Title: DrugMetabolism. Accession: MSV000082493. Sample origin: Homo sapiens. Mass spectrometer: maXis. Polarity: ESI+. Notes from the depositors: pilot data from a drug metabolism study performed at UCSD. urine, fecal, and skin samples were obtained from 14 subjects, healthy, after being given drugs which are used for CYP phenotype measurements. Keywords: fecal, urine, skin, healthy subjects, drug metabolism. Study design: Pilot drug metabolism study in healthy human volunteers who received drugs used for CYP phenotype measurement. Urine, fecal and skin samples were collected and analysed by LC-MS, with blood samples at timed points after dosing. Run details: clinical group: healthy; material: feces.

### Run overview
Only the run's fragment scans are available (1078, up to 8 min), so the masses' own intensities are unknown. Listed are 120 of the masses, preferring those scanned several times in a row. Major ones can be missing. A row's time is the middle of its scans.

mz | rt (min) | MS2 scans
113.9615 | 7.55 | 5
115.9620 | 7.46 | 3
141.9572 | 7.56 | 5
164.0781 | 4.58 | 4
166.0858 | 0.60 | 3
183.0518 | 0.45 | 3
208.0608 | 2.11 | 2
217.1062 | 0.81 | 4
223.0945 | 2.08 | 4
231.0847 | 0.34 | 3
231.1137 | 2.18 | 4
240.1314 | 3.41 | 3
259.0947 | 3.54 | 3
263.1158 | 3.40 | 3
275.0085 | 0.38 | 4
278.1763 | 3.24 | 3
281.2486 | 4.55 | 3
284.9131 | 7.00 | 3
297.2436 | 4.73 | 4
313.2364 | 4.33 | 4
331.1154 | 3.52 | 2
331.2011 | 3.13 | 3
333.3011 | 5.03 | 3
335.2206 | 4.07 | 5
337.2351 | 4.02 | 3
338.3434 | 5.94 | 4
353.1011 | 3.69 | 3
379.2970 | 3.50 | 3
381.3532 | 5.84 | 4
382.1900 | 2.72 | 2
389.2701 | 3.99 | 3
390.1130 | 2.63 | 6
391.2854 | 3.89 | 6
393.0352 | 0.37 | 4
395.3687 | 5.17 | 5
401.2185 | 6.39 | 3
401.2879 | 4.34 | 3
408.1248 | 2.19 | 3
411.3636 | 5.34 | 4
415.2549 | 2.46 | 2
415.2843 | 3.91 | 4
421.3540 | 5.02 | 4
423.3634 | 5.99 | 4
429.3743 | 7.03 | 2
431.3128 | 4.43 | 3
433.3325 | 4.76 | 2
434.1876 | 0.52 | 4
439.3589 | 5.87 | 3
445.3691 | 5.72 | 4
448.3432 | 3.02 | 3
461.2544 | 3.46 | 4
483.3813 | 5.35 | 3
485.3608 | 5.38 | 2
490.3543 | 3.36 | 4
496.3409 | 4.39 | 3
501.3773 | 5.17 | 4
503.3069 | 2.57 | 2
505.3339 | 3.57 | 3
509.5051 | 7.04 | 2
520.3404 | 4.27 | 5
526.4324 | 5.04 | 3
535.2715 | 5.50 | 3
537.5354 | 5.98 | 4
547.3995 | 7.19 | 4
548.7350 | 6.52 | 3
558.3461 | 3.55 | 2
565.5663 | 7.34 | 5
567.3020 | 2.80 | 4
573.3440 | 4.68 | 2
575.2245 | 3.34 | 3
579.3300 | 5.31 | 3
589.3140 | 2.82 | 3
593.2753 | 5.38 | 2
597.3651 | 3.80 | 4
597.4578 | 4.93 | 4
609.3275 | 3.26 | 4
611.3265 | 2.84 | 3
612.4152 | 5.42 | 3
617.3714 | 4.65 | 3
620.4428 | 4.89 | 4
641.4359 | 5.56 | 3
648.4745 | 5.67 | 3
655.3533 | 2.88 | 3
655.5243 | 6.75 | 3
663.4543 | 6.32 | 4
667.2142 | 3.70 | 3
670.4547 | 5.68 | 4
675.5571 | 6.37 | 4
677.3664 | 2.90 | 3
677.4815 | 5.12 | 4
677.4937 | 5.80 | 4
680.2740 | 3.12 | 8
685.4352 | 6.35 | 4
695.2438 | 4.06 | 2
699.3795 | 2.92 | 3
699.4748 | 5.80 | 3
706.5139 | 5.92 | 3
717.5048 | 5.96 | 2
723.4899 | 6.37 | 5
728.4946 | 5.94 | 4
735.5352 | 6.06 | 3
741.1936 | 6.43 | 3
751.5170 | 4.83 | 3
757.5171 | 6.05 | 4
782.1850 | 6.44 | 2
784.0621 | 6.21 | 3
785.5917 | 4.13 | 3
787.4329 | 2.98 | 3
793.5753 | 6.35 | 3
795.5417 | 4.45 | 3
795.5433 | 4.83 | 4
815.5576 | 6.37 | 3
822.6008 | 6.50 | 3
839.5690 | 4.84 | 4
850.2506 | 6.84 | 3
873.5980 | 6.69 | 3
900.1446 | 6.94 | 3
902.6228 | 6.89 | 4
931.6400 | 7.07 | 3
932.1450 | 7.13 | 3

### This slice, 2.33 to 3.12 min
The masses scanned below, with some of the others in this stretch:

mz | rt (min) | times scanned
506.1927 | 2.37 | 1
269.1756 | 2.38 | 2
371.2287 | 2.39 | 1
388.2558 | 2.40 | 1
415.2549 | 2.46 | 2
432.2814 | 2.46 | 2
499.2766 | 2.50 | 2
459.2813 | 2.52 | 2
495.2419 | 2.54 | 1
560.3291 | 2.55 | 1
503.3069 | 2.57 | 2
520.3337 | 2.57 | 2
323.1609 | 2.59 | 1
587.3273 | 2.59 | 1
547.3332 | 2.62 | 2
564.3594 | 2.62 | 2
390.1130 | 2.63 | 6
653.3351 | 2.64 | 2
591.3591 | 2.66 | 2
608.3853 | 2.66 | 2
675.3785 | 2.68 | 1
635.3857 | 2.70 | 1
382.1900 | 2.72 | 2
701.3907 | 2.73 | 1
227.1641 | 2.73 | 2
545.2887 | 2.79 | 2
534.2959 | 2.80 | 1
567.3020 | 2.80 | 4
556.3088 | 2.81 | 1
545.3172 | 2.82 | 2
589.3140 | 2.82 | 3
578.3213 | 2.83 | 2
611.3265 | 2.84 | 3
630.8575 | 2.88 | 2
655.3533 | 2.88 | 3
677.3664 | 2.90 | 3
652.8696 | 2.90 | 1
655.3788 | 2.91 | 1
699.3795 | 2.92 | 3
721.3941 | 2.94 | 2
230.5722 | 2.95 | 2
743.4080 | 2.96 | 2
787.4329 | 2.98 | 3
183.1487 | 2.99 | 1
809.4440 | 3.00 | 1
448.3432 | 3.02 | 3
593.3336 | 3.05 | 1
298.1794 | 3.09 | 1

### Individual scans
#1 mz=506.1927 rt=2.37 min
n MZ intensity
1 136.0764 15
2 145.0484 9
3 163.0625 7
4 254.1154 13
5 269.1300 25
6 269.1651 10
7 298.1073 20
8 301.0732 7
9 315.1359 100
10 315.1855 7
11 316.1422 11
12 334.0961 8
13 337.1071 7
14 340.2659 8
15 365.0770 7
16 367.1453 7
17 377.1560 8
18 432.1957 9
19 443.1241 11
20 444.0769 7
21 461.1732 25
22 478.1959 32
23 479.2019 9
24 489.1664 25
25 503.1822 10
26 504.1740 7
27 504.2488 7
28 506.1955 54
Ion formula probably C22H33O13+. What was isolated is the M+1 isotope of that ion.

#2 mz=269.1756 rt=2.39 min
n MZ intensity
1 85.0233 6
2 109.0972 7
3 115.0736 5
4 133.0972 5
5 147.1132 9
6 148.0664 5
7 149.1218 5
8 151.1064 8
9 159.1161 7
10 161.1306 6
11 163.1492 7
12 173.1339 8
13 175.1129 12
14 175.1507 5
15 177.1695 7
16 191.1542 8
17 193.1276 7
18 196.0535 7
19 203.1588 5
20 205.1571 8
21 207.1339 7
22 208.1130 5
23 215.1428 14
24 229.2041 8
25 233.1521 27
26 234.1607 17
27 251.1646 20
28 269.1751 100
C15H25O4+; most likely C15H24O4 as [M+H]+. No structure assigned.

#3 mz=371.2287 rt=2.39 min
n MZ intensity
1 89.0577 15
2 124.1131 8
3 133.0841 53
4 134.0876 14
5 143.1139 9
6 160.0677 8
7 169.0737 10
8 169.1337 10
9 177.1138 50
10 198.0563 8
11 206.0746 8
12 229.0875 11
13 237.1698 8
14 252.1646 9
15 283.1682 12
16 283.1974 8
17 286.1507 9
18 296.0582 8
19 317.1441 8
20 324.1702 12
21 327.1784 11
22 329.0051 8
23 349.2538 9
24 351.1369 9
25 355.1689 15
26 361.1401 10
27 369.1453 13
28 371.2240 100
Composition C16H35O9+; not identified further. A better scan would help confirm this.

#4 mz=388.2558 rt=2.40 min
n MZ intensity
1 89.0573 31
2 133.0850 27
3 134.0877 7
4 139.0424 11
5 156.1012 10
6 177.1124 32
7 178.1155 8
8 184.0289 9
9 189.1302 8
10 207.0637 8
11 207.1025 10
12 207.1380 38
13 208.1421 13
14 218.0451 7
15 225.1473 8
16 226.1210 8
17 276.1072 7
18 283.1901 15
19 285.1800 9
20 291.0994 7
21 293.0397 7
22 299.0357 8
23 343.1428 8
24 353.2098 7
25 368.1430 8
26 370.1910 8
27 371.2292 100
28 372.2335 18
Likely CCOC(=O)N1CCCC(N2CCC(C(=O)NC3(C)CCC3)CC2)CC1 (C20H35N3O3, [M+Na]+).
Structure candidates for C20H35N3O3 [M+Na]+, most likely first: CCOC(=O)N1CCCC(N2CCC(C(=O)NC3(C)CCC3)CC2)CC1 0.79 | something else 0.21
Peak formulas, by exact mass: 156.1012 C8H14NO2+ | 207.1025 C12H15O3+ | 207.1380 C13H19O2+ | 226.1210 C13H17NNaO+ | 285.1800 C17H26NaO2+ | 371.2292 C20H32N2NaO3+

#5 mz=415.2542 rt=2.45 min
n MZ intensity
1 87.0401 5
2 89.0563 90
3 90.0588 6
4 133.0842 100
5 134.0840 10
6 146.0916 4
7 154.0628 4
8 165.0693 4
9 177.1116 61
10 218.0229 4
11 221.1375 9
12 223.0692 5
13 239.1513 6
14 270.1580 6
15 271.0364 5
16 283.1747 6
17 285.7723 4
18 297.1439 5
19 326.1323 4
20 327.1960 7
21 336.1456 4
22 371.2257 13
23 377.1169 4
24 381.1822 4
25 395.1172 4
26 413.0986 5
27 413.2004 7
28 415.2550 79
Likely Nonaethylene glycol, OCCOCCOCCOCCOCCOCCOCCOCCOCCO (C18H38O10, [M+H]+). Class: Organooxygen compounds. A better scan would help confirm this.
Structure candidates for C18H38O10 [M+H]+, most likely first: Nonaethylene glycol, OCCOCCOCCOCCOCCOCCOCCOCCOCCO 0.90 | something else 0.10
Peak formulas, by exact mass: 133.0842 C6H13O3+ (piece *CCOCCOCCO) | 165.0693 C13H9+ | 177.1116 C8H17O4+ (piece *CCOCCOCCOCCO) | 221.1375 C10H21O5+ (piece *CCOCCOCCOCCOCCO) | 283.1747 C12H27O7+ (piece *OCCOCCOCCOCCOCCOCCO) | 371.2257 C16H35O9+ | 415.2550 C18H39O10+ precursor

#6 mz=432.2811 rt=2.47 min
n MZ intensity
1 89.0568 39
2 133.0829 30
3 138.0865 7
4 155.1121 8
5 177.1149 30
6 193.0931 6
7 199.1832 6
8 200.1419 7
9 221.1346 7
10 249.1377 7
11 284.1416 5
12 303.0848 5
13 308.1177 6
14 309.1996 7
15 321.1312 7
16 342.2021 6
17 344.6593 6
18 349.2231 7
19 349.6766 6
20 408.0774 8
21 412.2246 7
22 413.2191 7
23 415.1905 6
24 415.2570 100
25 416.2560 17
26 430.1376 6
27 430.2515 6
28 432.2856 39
Elutes with scan 5, and the two masses fit one molecule, C18H38O10, as [M+H]+ there and [M+NH4]+ here. That would make the ion C18H42NO10+.

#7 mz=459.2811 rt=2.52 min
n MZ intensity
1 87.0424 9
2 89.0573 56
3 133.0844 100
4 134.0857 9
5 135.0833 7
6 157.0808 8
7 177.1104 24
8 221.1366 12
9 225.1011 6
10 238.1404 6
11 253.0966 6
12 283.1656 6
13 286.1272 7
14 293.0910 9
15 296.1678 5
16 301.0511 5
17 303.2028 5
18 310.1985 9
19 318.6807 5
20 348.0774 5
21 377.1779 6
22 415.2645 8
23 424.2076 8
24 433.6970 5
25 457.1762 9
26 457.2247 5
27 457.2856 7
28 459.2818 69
Likely decaethylene glycol, OCCOCCOCCOCCOCCOCCOCCOCCOCCOCCO (C20H42O11, [M+H]+). Class: Organooxygen compounds.
Structure candidates for C20H42O11 [M+H]+, most likely first: decaethylene glycol, OCCOCCOCCOCCOCCOCCOCCOCCOCCOCCO 0.82 | something else 0.18
Peak formulas, by exact mass: 87.0424 C4H7O2+ | 133.0844 C6H13O3+ (piece *CCOCCOCCO) | 177.1104 C8H17O4+ (piece *CCOCCOCCOCCO) | 221.1366 C10H21O5+ (piece *CCOCCOCCOCCOCCO) | 459.2818 C20H43O11+ precursor

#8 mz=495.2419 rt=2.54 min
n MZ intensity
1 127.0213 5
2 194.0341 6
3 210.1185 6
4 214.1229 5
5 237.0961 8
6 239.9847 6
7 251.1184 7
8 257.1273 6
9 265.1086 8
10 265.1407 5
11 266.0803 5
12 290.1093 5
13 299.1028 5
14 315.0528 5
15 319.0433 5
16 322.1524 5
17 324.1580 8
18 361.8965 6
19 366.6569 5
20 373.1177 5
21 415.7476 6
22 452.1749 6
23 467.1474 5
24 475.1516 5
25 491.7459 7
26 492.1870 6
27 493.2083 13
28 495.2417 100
Ion formula probably C22H39O12+. A better scan would help confirm this.

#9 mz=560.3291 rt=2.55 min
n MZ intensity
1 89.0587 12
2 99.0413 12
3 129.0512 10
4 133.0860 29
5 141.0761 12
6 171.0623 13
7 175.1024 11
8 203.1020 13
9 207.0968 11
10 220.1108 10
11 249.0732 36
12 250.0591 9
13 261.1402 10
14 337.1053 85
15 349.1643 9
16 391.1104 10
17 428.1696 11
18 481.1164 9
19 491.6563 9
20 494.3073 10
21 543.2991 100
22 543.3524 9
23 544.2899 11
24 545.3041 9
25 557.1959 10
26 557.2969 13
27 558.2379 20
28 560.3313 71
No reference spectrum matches. Formula: undetermined. Neutral losses: NH3 to 543.2991. Low-mass fragments fit 89.0587 C4H9O2+.

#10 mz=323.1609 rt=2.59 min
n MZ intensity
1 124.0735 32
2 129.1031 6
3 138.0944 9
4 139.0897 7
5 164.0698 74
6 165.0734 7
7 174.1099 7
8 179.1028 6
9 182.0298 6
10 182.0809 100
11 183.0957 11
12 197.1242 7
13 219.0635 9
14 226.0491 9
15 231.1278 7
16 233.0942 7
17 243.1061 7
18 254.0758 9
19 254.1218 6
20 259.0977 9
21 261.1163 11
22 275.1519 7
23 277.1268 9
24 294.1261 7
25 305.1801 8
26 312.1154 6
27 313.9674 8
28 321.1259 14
Ion formula probably C16H23N2O5+.
Peak formulas, by exact mass: 124.0735 C7H10NO+ | 129.1031 C6H13N2O+ | 164.0698 C9H10NO2+ | 174.1099 C8H16NO3+ | 179.1028 C6H15N2O4+ | 182.0809 C9H12NO3+ | 183.0957 C5H15N2O5+ | 219.0635 C12H11O4+ | 259.0977 C15H15O4+

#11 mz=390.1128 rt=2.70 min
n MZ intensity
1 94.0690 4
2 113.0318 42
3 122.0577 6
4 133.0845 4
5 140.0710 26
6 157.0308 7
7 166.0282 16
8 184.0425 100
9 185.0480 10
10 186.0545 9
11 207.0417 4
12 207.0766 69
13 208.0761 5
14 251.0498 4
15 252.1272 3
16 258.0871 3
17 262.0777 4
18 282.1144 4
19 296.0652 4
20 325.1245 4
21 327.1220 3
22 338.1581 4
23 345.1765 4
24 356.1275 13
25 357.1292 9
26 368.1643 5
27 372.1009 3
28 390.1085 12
Likely cefprozil, CC=CC1=C(C(=O)O)N2C(=O)C(NC(=O)C(N)c3ccc(O)cc3)C2SC1 or a close isomer (C18H19N3O5S, [M+H]+). Class: Lactams.
Peak formulas, by exact mass: 140.0710 C7H10NO2+ | 157.0308 C7H9O2S+ | 184.0425 C8H10NO2S+ | 207.0766 C10H11N2O3+ | 390.1085 C18H20N3O5S+ precursor

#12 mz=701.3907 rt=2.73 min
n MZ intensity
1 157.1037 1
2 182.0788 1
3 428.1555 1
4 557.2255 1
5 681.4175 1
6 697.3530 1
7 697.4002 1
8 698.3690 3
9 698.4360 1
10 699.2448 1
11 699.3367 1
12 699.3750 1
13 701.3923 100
Composition C30H62NaO16+; not identified further. This ion alone may not settle the call.

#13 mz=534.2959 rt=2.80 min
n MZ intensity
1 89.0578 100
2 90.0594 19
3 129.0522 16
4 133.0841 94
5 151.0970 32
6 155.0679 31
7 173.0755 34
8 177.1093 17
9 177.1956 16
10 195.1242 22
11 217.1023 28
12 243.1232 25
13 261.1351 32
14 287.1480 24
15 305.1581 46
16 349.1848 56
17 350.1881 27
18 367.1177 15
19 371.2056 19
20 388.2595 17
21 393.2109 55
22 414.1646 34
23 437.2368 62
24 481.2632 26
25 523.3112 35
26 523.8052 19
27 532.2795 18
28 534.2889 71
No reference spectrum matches. Formula: undetermined. Low-mass fragments fit 89.0578 C4H9O2+.

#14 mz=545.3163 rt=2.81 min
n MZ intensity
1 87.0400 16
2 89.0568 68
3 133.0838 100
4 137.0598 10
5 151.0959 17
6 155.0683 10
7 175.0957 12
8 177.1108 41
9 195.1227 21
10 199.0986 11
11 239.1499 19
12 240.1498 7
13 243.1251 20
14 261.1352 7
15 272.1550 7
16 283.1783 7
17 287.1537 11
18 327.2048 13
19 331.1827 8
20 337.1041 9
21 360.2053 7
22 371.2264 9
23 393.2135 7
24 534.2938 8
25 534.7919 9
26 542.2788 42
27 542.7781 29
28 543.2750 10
Ion formula probably C24H49O13+. This spectrum alone may not be enough to confirm it.
Peak formulas, by exact mass: 133.0838 C6H13O3+ | 137.0598 C8H9O2+ | 151.0959 C6H15O4+ | 155.0683 C8H11O3+ | 175.0957 C8H15O4+ | 177.1108 C8H17O4+ | 195.1227 C8H19O5+ | 239.1499 C10H23O6+ | 371.2264 C16H35O9+

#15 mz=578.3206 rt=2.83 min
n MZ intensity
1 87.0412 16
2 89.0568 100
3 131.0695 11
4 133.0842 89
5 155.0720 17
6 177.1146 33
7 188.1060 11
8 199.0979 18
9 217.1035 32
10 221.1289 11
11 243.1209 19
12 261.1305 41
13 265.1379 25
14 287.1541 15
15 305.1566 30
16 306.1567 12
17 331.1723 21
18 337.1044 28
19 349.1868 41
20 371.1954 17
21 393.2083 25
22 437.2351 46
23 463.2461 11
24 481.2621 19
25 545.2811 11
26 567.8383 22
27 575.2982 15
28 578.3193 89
Ion formula probably C28H44N5O8+. This ion alone may not settle the call.
Peak formulas, by exact mass: 131.0695 C6H11O3+ | 188.1060 C12H14NO+ | 199.0979 C11H11N4+ | 221.1289 C12H17N2O2+ | 261.1305 C12H21O6+ | 265.1379 C10H21N2O6+ | 337.1044 C15H17N2O7+ | 437.2351 C21H33N4O6+ | 481.2621 C23H37N4O7+ | 578.3193 C28H44N5O8+ precursor

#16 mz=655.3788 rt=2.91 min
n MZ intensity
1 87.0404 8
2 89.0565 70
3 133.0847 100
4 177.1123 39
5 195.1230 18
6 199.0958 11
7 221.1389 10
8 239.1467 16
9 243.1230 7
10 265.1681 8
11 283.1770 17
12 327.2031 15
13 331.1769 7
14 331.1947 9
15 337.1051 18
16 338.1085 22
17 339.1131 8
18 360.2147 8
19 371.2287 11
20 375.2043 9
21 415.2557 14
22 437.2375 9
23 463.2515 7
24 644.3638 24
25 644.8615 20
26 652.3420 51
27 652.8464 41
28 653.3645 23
Ion formula probably C40H51N2O6+. This spectrum alone may not be enough to confirm it.
Structure candidates for C20H25NO3 [2M+H]+, most likely first: Retrofractamide A, CC(C)CNC(=O)C=CC=CCCC=Cc1ccc2c(c1)OCO2 0.24 | 9-(1,3-benzodioxol-5-yl)-N-butylnona-2,4,8-trienamide, CCCCNC(=O)C=CC=CCCC=Cc1ccc2c(c1)OCO2 0.03 | something else 0.73
Peak formulas, by exact mass: 195.1230 C8H19O5+ | 199.0958 C10H15O4+ | 239.1467 C10H23O6+ | 243.1230 C12H19O5+ | 265.1681 C18H21N2+ | 327.2031 C20H27N2O2+ | 331.1769 C22H23N2O+ | 337.1051 C20H17O5+ | 360.2147 C21H30NO4+ | 375.2043 C24H27N2O2+ | 415.2557 C24H35N2O4+ | 437.2375 C26H33N2O4+

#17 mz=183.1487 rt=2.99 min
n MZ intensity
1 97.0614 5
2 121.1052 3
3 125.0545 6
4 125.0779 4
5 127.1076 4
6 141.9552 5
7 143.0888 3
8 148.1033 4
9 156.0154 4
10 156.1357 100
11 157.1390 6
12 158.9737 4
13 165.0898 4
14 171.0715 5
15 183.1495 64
Composition C10H19N2O+; not identified further. A better scan would help confirm this. Some main peaks are unassigned, so the spectrum may be mixed.

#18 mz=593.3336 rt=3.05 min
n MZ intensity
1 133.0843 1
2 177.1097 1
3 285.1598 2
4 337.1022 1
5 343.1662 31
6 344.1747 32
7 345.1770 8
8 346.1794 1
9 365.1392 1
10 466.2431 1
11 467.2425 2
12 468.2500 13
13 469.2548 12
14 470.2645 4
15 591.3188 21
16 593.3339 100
C33H45N4O6+; most likely C33H44N4O6 as [M+H]+. No structure assigned. Class: Tetrapyrroles and derivatives.
Structure candidates for C33H44N4O6 [M+H]+, most likely first: CCC1=C(C)C(=O)NC1CC1=NC(=Cc2[nH]c(CC3NC(=O)C(CC)C3C)c(C)c2CCC(=O)O)C(CCC(=O)O)=C1C (in silico) 0.12 | CCC=C(C)C(Cc1[nH]c(C=C2N=C(CC3NC(=O)C(C)=C3CC)C(C)=C2CCC(=O)O)c(CCC(=O)O)c1C)NC=O 0.04 | something else 0.84
Peak formulas, by exact mass: 344.1747 C22H22N3O+ | 467.2425 C28H35O6+ | 469.2548 C28H37O6+ | 593.3339 C33H45N4O6+ precursor

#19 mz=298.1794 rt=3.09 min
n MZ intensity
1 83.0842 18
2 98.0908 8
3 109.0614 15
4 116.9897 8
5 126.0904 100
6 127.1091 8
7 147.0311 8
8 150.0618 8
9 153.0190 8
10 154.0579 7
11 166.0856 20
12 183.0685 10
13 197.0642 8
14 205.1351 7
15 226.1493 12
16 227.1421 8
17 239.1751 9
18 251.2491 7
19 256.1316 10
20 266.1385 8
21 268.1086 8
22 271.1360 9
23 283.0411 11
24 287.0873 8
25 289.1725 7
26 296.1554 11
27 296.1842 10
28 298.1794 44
Ion formula probably C19H24NO2+.
Peak formulas, by exact mass: 83.0842 C6H11+ | 126.0904 C7H12NO+ | 166.0856 C9H12NO2+ | 227.1421 C16H19O+ | 256.1316 C16H18NO2+ | 298.1794 C19H24NO2+ precursor

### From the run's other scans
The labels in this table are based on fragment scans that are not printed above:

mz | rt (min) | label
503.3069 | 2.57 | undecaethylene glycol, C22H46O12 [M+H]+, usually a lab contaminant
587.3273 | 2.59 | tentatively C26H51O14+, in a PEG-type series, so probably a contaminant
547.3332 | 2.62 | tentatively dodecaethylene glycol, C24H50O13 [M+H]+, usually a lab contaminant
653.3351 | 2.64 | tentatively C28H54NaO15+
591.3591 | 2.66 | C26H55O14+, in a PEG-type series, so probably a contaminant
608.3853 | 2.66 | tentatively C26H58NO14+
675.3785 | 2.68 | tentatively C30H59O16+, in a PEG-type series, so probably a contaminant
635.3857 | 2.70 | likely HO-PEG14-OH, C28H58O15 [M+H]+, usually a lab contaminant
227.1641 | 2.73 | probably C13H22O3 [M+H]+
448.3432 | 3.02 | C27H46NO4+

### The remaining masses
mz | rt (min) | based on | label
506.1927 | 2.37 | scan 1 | perhaps an isotope peak of C22H33O13+
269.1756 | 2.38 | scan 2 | probably C15H24O4 [M+H]+
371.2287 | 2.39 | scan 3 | probably C16H35O9+, in a PEG-type series, so probably a contaminant
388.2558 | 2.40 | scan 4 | likely CCOC(=O)N1CCCC(N2CCC(C(=O)NC3(C)CCC3)CC2)CC1, C20H35N3O3 [M+Na]+
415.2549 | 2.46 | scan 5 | likely Nonaethylene glycol, C18H38O10 [M+H]+, usually a lab contaminant
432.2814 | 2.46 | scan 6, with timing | probably [M+NH4]+ of the molecule that gives 415.2549 (likely Nonaethylene glycol), usually a lab contaminant
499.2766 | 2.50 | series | probably a PEG-type polymer or detergent, one of a series with steps of C2H4O
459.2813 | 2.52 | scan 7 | likely decaethylene glycol, C20H42O11 [M+H]+, usually a lab contaminant
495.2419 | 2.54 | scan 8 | tentatively C22H39O12+
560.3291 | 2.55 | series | probably a PEG-type polymer or detergent, one of a series with steps of C2H4O
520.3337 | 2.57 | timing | probably [M+NH4]+ of the molecule that gives 503.3069 (undecaethylene glycol), usually a lab contaminant
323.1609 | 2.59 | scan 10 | tentatively C16H23N2O5+
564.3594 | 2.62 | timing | probably [M+NH4]+ of the molecule that gives 547.3332 (tentatively dodecaethylene glycol), usually a lab contaminant
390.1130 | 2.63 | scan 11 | likely cefprozil or an isomer, C18H19N3O5S [M+H]+
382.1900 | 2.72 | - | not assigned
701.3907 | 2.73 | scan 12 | probably C30H62NaO16+
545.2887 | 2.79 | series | probably a PEG-type polymer or detergent, one of a series with steps of C2H4O
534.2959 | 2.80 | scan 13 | not assigned
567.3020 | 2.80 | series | probably a PEG-type polymer or detergent, one of a series with steps of C2H4O
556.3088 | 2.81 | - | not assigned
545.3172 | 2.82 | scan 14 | tentatively C24H49O13+
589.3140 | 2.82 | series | probably a PEG-type polymer or detergent, one of a series with steps of C2H4O
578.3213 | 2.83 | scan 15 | tentatively C28H44N5O8+
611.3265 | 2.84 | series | probably a PEG-type polymer or detergent, one of a series with steps of C2H4O
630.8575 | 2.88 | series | probably a PEG-type polymer or detergent, one of a series with steps of C2H4O
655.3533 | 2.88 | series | probably a PEG-type polymer or detergent, one of a series with steps of C2H4O
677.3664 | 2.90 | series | probably a PEG-type polymer or detergent, one of a series with steps of C2H4O
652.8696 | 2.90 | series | probably a PEG-type polymer or detergent, one of a series with steps of C2H4O
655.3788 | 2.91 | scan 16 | tentatively C40H51N2O6+
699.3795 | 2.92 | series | probably a PEG-type polymer or detergent, one of a series with steps of C2H4O
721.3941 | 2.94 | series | probably a PEG-type polymer or detergent, one of a series with steps of C2H4O
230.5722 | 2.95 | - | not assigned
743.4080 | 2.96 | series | probably a PEG-type polymer or detergent, one of a series with steps of C2H4O
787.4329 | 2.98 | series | probably a PEG-type polymer or detergent, one of a series with steps of C2H4O
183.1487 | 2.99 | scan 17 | probably C10H19N2O+ (the spectrum may be mixed)
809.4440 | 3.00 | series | probably a PEG-type polymer or detergent, one of a series with steps of C2H4O
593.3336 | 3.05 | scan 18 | probably C33H44N4O6 [M+H]+
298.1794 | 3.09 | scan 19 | tentatively C19H24NO2+

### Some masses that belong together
- At 2.46 min, 2 masses probably come from one molecule, likely Nonaethylene glycol (C18H38O10), usually a lab contaminant: 415.2549 [M+H]+ and 432.2814 [M+NH4]+.
- At 2.57 min, 2 masses probably come from one molecule, undecaethylene glycol (C22H46O12), usually a lab contaminant: 503.3069 [M+H]+ and 520.3337 [M+NH4]+.
- At 2.62 min, 2 masses probably come from one molecule, tentatively dodecaethylene glycol (C24H50O13), usually a lab contaminant: 547.3332 [M+H]+ and 564.3594 [M+NH4]+.